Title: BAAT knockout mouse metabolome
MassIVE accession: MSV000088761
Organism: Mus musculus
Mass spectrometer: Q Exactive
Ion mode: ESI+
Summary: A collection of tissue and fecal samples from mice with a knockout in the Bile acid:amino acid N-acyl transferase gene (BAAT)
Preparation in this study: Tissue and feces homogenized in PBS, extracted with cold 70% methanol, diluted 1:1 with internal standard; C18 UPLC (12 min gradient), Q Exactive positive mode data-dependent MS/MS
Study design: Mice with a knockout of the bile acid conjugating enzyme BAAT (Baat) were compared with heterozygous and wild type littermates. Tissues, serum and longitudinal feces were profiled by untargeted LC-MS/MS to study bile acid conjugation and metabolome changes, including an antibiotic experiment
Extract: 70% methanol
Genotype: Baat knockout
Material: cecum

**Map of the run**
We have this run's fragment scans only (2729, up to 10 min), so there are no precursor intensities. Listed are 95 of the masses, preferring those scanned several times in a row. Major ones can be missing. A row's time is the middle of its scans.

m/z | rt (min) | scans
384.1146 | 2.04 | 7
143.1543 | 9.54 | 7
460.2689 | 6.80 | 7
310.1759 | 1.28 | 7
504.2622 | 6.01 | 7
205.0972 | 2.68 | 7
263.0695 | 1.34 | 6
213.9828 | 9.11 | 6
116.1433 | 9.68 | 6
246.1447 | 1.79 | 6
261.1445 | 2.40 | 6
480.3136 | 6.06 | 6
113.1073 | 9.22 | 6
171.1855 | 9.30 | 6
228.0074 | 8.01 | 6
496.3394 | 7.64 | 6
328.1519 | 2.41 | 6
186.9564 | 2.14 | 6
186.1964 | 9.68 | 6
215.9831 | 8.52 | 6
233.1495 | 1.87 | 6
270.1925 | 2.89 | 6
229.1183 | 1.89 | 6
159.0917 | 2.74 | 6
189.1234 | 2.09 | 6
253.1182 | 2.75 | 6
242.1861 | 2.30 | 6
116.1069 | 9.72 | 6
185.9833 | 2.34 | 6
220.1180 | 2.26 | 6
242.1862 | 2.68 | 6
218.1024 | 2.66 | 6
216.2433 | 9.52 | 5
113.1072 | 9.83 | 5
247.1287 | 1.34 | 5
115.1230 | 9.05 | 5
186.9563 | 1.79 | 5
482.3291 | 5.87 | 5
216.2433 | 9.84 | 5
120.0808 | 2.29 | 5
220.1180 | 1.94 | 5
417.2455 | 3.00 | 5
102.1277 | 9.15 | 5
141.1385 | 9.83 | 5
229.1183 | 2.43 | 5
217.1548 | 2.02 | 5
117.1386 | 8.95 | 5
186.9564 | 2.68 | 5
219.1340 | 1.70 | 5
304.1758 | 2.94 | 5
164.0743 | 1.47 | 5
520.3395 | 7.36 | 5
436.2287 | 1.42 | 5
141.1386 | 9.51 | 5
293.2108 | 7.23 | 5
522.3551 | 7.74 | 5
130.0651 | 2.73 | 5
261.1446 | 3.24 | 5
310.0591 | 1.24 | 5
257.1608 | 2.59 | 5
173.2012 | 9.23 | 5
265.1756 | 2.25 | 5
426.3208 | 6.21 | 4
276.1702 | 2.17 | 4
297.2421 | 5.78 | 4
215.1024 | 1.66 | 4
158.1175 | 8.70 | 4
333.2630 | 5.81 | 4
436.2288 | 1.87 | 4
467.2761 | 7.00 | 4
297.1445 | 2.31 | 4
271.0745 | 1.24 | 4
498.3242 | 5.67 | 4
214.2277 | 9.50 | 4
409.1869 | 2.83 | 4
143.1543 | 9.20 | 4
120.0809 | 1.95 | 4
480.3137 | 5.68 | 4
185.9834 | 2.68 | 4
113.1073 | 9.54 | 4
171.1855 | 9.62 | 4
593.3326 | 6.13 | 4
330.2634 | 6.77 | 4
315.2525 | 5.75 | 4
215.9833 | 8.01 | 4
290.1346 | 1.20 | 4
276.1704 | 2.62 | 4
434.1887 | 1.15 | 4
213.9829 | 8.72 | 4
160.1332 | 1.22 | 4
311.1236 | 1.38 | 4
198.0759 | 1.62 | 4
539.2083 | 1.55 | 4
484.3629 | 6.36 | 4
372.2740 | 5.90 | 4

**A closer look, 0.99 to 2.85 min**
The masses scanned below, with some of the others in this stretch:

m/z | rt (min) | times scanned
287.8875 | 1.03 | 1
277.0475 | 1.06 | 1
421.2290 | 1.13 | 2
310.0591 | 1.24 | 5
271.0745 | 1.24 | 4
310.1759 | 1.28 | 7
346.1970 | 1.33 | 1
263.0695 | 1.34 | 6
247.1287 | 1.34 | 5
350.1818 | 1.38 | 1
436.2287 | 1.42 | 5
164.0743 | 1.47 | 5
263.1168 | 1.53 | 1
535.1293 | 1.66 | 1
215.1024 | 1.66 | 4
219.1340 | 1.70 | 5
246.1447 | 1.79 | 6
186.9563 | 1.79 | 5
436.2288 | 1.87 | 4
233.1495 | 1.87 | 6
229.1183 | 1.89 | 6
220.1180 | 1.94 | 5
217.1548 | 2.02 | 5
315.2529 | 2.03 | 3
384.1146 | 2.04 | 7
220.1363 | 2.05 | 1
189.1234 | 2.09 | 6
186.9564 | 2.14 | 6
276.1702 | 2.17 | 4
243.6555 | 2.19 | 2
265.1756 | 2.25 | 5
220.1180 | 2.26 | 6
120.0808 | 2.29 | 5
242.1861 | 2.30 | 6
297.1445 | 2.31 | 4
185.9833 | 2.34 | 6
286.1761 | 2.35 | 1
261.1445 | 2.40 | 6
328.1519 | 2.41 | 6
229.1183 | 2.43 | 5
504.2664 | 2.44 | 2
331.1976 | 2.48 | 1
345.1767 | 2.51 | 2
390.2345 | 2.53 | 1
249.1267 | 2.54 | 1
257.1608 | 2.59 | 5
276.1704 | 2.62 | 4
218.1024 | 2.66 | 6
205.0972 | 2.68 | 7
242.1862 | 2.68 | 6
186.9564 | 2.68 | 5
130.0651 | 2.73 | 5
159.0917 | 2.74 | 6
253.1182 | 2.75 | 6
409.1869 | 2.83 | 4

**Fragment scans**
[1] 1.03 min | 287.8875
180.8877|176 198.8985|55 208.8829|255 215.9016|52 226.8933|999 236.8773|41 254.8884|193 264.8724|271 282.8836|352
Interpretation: Likely inorganic or metal-containing ion.

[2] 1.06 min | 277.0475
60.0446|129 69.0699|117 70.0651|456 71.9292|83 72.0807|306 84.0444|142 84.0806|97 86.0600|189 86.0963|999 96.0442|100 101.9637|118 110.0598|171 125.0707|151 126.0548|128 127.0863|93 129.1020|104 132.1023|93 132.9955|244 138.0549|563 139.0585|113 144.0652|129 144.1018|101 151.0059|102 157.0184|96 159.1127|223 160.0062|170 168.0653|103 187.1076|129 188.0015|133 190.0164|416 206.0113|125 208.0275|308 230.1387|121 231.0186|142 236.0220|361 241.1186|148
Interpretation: Small ions: 168.0653 C8H10NO3+, 144.0652 C6H10NO3+, 138.0549 C7H8NO2+, 127.0863 C6H11N2O+, 126.0548 C6H8NO2+, 125.0707 C6H9N2O+, 110.0598 C6H8NO+, 96.0442 C5H6NO+, 86.0963 C5H12N+, 86.0600 C4H8NO+, 84.0806 C5H10N+, 84.0444 C4H6NO+, 72.0807 C4H10N+, 70.0651 C4H8N+, 69.0699 C5H9+, 60.0446 C2H6NO+. Commonly read as 86.0963 (leucine or isoleucine immonium), 70.0651 (proline immonium), though other structures fit.

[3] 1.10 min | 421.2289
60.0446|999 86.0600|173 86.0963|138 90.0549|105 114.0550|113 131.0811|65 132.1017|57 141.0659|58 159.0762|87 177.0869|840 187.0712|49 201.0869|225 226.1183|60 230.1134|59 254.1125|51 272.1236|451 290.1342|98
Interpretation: Small ions: 159.0762 C6H11N2O3+, 141.0659 C6H9N2O2+, 132.1017 C6H14NO2+, 131.0811 C5H11N2O2+, 114.0550 C5H8NO2+, 90.0549 C3H8NO2+, 86.0963 C5H12N+, 86.0600 C4H8NO+, 60.0446 C2H6NO+. Tentative formulas, best first: C17H33N4O8+ 0.42.

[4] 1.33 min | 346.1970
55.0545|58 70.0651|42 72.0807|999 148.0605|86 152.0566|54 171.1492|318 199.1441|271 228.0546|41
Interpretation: Tentatively Val-Val-Glu, CC(C)C(N)C(=O)NC(C(=O)NC(CCC(=O)O)C(=O)O)C(C)C or a related isomer (C15H27N3O6, [M+H]+).
Assigned peaks: 55.0545: C4H7+; 70.0651: C4H8N+; 72.0807: C4H10N+; 148.0605: C5H10NO4+; 171.1492: C9H19N2O+; 199.1441: C10H19N2O2+

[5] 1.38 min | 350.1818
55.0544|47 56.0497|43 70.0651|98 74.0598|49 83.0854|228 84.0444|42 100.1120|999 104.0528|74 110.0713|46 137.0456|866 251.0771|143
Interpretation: Tentative formulas, best first: C16H24N5O4+ 0.74. Top candidate: [M+H]+ of C16H23N5O4. If C16H24N5O4+: peaks explained: 251.0771 C10H11N4O4+, 137.0456 C5H5N4O+, 110.0713 C5H8N3+, 100.1120 C6H14N+, 84.0444 C4H6NO+, 83.0854 C6H11+, 74.0598 C3H8NO+, 70.0651 C4H8N+, 56.0497 C3H6N+, 55.0544 C4H7+.

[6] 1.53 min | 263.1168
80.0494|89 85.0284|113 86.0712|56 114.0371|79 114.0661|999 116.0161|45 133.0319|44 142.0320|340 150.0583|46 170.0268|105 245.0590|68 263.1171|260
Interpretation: Tentatively CSCCC(NC(=O)CN(C)C(=N)N)C(=O)O or a related isomer (C9H18N4O3S, [M+H]+). This scan alone may not settle the call.
Assigned peaks: 80.0494: C5H6N+; 85.0284: C4H5O2+; 86.0712: C3H8N3+; 114.0371: C5H8NS+; 114.0661: C4H8N3O+; 116.0161: C4H6NOS+; 133.0319: C5H9O2S+; 142.0320: C6H8NOS+; 150.0583: C5H12NO2S+; 170.0268: C7H8NO2S+; 263.1171: precursor

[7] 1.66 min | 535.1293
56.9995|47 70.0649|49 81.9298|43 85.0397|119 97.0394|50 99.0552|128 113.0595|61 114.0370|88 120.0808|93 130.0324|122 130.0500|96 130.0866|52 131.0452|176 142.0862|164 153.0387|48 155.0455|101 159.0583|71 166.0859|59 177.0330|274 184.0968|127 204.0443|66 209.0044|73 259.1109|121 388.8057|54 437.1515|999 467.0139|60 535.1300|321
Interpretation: C16H32N4O10PS2+; most likely C16H31N4O10PS2 as [M+H]+. No structure assigned.
Assigned peaks: 70.0649: C4H8N+; 85.0397: C3H5N2O+; 97.0394: C4H5N2O+; 99.0552: C4H7N2O+; 113.0595: C6H9O2+; 114.0370: C5H8NS+; 120.0808: C8H10N+; 130.0324: C5H8NOS+; 130.0500: C5H8NO3+; 130.0866: C6H12NO2+; 131.0452: C4H7N2O3+; 142.0862: C7H12NO2+; 153.0387: C4H9O6+; 155.0455: C6H7N2O3+; 159.0583: C6H11N2OS+; 166.0859: C9H12NO2+; 184.0968: C9H14NO3+; 437.1515: C16H29N4O6S2+ loss of H3PO4; 535.1300: precursor

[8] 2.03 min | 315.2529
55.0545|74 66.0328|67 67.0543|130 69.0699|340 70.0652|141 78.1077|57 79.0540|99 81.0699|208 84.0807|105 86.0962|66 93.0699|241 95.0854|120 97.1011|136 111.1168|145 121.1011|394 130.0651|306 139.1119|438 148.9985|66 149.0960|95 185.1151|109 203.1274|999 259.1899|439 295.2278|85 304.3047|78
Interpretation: Neutral losses: C4H8 to 259.1899. Small ions: 139.1119 C9H15O+, 130.0651 C9H8N+, 111.1168 C8H15+, 97.1011 C7H13+, 95.0854 C7H11+, 93.0699 C7H9+, 86.0962 C5H12N+, 84.0807 C5H10N+, 81.0699 C6H9+, 79.0540 C6H7+, 70.0652 C4H8N+, 69.0699 C5H9+, 67.0543 C5H7+, 55.0545 C4H7+. Commonly read as 130.0651 (indole methylene), though other structures fit.

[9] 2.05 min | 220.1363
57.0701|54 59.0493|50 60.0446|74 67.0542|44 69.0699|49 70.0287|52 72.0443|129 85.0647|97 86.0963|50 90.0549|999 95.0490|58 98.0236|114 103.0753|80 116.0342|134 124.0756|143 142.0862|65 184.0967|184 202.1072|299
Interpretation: Best ion formula, uncertain: C9H19N2O4+. The selected precursor is its M+1 isotope peak.

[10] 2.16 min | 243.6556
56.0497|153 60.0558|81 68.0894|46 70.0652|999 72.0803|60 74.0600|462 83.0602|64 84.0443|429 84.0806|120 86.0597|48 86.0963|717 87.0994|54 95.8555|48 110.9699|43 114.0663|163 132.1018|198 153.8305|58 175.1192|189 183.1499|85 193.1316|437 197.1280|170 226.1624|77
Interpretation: No annotation.

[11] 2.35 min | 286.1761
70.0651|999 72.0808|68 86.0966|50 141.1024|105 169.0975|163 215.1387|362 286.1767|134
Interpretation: Tentatively Ala-Pro-Val, CC(N)C(=O)N1CCCC1C(=O)NC(C(=O)O)C(C)C or a related isomer (C13H23N3O4, [M+H]+).
Assigned peaks: 70.0651: C4H8N+; 72.0808: C4H10N+; 86.0966: C5H12N+; 141.1024: C7H13N2O+; 169.0975: C8H13N2O2+; 215.1387: C10H19N2O3+ loss of C3H5NO; 286.1767: precursor

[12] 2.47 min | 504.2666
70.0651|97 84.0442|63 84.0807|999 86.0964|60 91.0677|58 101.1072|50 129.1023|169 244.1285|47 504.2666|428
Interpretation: The ion is C21H38N5O9+.
Assigned peaks: 70.0651: C4H8N+; 84.0442: C4H6NO+; 84.0807: C5H10N+; 86.0964: C5H12N+; 101.1072: C5H13N2+; 129.1023: C6H13N2O+; 244.1285: C10H18N3O4+; 504.2666: precursor

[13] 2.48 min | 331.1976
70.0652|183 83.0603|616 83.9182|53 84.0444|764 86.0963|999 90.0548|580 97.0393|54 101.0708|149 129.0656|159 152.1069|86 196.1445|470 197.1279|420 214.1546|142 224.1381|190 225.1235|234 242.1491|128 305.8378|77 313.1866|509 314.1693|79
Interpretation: C14H27N4O5+; most likely C14H26N4O5 as [M+H]+. No structure assigned.
Assigned peaks: 70.0652: C4H8N+; 83.0603: C4H7N2+; 84.0444: C4H6NO+; 86.0963: C5H12N+; 90.0548: C3H8NO2+; 97.0393: C4H5N2O+; 101.0708: C4H9N2O+; 129.0656: C5H9N2O2+; 152.1069: C9H14NO+; 196.1445: C10H18N3O+; 197.1279: C10H17N2O2+; 214.1546: C10H20N3O2+; 225.1235: C11H17N2O3+; 242.1491: C11H20N3O3+ loss of C3H7NO2; 313.1866: C14H25N4O4+ loss of H2O
Possible structures for C14H26N4O5 [M+H]+ (probability): Gln-Leu-Ala, CC(C)CC(NC(=O)C(N)CCC(N)=O)C(=O)NC(C)C(=O)O: 0.16; Gln-Ile-Ala, CCC(C)C(NC(=O)C(N)CCC(N)=O)C(=O)NC(C)C(=O)O: 0.06; other: 0.78

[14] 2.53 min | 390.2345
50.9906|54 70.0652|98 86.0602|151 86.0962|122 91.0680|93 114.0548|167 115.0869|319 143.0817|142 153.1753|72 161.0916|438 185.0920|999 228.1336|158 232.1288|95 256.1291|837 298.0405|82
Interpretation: C16H32N5O6+; most likely C16H28N4O6 as [M+NH4]+. No structure assigned.
Assigned peaks: 70.0652: C4H8N+; 86.0602: C4H8NO+; 86.0962: C5H12N+; 114.0548: C5H8NO2+; 115.0869: C5H11N2O+; 143.0817: C6H11N2O2+; 161.0916: C6H13N2O3+; 185.0920: C8H13N2O3+; 228.1336: C10H18N3O3+; 232.1288: C9H18N3O4+; 256.1291: C11H18N3O4+
Possible structures for C16H28N4O6 [M+NH4]+ (probability): CC(=O)NC(C)C(=O)NC(C)C(=O)NC(C)C(=O)NC(C(=O)O)C(C)C (in silico): 0.13; other: 0.87

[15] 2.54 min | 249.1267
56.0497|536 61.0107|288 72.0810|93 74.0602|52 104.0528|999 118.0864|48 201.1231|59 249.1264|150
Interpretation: Tentative: met-val (C10H20N2O3S, [M+H]+), CSCCC(N)C(=O)NC(C(=O)O)C(C)C, or a close isomer.
Assigned peaks: 56.0497: C3H6N+; 61.0107: C2H5S+; 72.0810: C4H10N+; 74.0602: C3H8NO+; 104.0528: C4H10NS+; 118.0864: C5H12NO2+; 201.1231: C9H17N2O3+ loss of CH4S; 249.1264: precursor

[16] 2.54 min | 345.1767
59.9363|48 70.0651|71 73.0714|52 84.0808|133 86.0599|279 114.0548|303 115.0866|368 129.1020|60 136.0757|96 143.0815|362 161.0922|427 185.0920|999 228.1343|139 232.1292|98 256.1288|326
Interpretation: Likely CC(=O)NC(C)C(=O)NC(C)C(=O)NC(C)C(=O)NC(C)C(=O)O or a close isomer (C14H24N4O6, [M+H]+).
Assigned peaks: 70.0651: C4H8N+; 84.0808: C5H10N+; 86.0599: C4H8NO+; 114.0548: C5H8NO2+; 115.0866: C5H11N2O+; 129.1020: C6H13N2O+; 136.0757: C8H10NO+; 143.0815: C6H11N2O2+; 161.0922: C6H13N2O3+; 185.0920: C8H13N2O3+; 228.1343: C10H18N3O3+; 232.1292: C9H18N3O4+; 256.1288: C11H18N3O4+ loss of C3H7NO2

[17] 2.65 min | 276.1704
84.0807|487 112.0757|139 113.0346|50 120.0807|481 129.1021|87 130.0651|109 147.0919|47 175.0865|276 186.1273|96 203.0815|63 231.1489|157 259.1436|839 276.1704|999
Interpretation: C15H22N3O2+; most likely C15H21N3O2 as [M+H]+. No structure assigned.
Assigned peaks: 84.0807: C5H10N+; 112.0757: C6H10NO+; 113.0346: C4H5N2O2+; 120.0807: C8H10N+; 129.1021: C6H13N2O+; 130.0651: C9H8N+; 147.0919: C9H11N2+; 175.0865: C10H11N2O+; 186.1273: C13H16N+ loss of C2H6N2O2; 203.0815: C11H11N2O2+ loss of C4H11N; 231.1489: C14H19N2O+ loss of CH3NO; 259.1436: C15H19N2O2+ loss of NH3; 276.1704: precursor
Possible structures for C15H21N3O2 [M+H]+ (probability): 3-(4-aminobutyl)-6-benzylpiperazine-2,5-dione, NCCCCC1NC(=O)C(Cc2ccccc2)NC1=O: 0.37; other: 0.63

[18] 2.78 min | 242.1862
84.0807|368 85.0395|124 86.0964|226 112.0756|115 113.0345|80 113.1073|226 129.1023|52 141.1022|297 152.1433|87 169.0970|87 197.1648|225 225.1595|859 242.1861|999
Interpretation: C12H24N3O2+; most likely C12H23N3O2 as [M+H]+. No structure assigned.
Assigned peaks: 84.0807: C5H10N+; 85.0395: C3H5N2O+; 86.0964: C5H12N+; 112.0756: C6H10NO+; 113.0345: C4H5N2O2+; 113.1073: C6H13N2+; 129.1023: C6H13N2O+; 141.1022: C7H13N2O+; 152.1433: C10H18N+ loss of C2H6N2O2; 169.0970: C8H13N2O2+ loss of C4H11N; 197.1648: C11H21N2O+ loss of CH3NO; 225.1595: C12H21N2O2+ loss of NH3; 242.1861: precursor
Possible structures for C12H23N3O2 [M+H]+ (probability): 3-(4-aminobutyl)-6-(2-methylpropyl)piperazine-2,5-dione, CC(C)CC1NC(=O)C(CCCCN)NC1=O: 0.40; 3-(4-aminobutyl)-6-[(2S)-butan-2-yl]piperazine-2,5-dione, CCC(C)C1NC(=O)C(CCCCN)NC1=O (in silico): 0.10; other: 0.50

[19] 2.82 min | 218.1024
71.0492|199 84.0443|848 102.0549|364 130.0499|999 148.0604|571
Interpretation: C9H16NO5+; most likely C9H15NO5 as [M+H]+. No structure assigned. Class: Carboxylic acids and derivatives.
Assigned peaks: 71.0492: C4H7O+; 84.0443: C4H6NO+; 102.0549: C4H8NO2+; 130.0499: C5H8NO3+ loss of C4H8O2; 148.0604: C5H10NO4+ loss of C4H6O
Possible structures for C9H15NO5 [M+H]+ (probability): 2-(butanoylamino)pentanedioic acid, CCCC(=O)NC(CCC(=O)O)C(=O)O: 0.44; other: 0.56

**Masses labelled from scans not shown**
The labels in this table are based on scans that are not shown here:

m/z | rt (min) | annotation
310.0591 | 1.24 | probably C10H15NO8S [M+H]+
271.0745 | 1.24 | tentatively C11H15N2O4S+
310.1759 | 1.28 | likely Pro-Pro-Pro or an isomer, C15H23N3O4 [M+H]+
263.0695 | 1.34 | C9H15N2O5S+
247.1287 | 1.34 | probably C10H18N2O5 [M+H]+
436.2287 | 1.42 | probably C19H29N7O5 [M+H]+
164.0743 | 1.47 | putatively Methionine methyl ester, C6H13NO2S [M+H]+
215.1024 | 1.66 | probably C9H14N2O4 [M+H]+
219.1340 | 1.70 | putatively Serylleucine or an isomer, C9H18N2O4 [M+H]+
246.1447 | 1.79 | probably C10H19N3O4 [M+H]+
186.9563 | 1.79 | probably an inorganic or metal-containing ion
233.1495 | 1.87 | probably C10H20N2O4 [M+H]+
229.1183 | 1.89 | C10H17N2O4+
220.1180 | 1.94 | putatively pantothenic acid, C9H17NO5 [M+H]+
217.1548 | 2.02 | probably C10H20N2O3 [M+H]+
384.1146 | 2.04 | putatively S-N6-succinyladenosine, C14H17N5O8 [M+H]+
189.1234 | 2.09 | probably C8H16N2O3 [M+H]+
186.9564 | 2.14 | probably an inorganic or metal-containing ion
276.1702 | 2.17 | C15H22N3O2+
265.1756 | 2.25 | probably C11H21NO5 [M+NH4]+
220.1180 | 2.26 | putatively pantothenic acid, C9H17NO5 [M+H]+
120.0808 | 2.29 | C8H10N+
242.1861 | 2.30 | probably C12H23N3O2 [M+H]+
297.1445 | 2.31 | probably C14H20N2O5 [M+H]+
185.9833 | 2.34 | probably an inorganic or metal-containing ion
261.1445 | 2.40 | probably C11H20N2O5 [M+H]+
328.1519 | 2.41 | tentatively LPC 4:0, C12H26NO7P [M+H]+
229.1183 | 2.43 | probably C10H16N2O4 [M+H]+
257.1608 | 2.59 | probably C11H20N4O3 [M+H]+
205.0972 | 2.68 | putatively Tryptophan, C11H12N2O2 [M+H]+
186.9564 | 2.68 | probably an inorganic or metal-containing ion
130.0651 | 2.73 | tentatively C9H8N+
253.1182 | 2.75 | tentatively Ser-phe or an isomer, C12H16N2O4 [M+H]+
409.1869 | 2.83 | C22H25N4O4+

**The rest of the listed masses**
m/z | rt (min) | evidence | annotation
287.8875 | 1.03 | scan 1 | probably an inorganic or metal-containing ion
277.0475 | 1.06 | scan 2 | unlabelled
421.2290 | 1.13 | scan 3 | unlabelled
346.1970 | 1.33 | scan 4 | tentatively Val-Val-Glu or an isomer, C15H27N3O6 [M+H]+
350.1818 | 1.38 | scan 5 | unlabelled
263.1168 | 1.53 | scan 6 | tentatively CSCCC(NC(=O)CN(C)C(=N)N)C(=O)O or an isomer, C9H18N4O3S [M+H]+
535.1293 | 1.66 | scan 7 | probably C16H31N4O10PS2 [M+H]+
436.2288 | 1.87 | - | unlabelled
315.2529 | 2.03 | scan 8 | unlabelled
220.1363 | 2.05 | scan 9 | perhaps an isotope peak of C9H19N2O4+
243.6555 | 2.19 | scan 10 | unlabelled
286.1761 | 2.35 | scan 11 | tentatively Ala-Pro-Val or an isomer, C13H23N3O4 [M+H]+
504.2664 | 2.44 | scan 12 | C21H38N5O9+
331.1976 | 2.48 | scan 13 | probably C14H26N4O5 [M+H]+
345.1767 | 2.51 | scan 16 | likely CC(=O)NC(C)C(=O)NC(C)C(=O)NC(C)C(=O)NC(C)C(=O)O or an isomer, C14H24N4O6 [M+H]+
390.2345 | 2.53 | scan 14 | probably C16H28N4O6 [M+NH4]+
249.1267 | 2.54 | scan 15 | tentatively met-val or an isomer, C10H20N2O3S [M+H]+
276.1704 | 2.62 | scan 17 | probably C15H21N3O2 [M+H]+
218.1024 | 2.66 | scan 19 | probably C9H15NO5 [M+H]+
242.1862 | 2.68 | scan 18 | probably C12H23N3O2 [M+H]+
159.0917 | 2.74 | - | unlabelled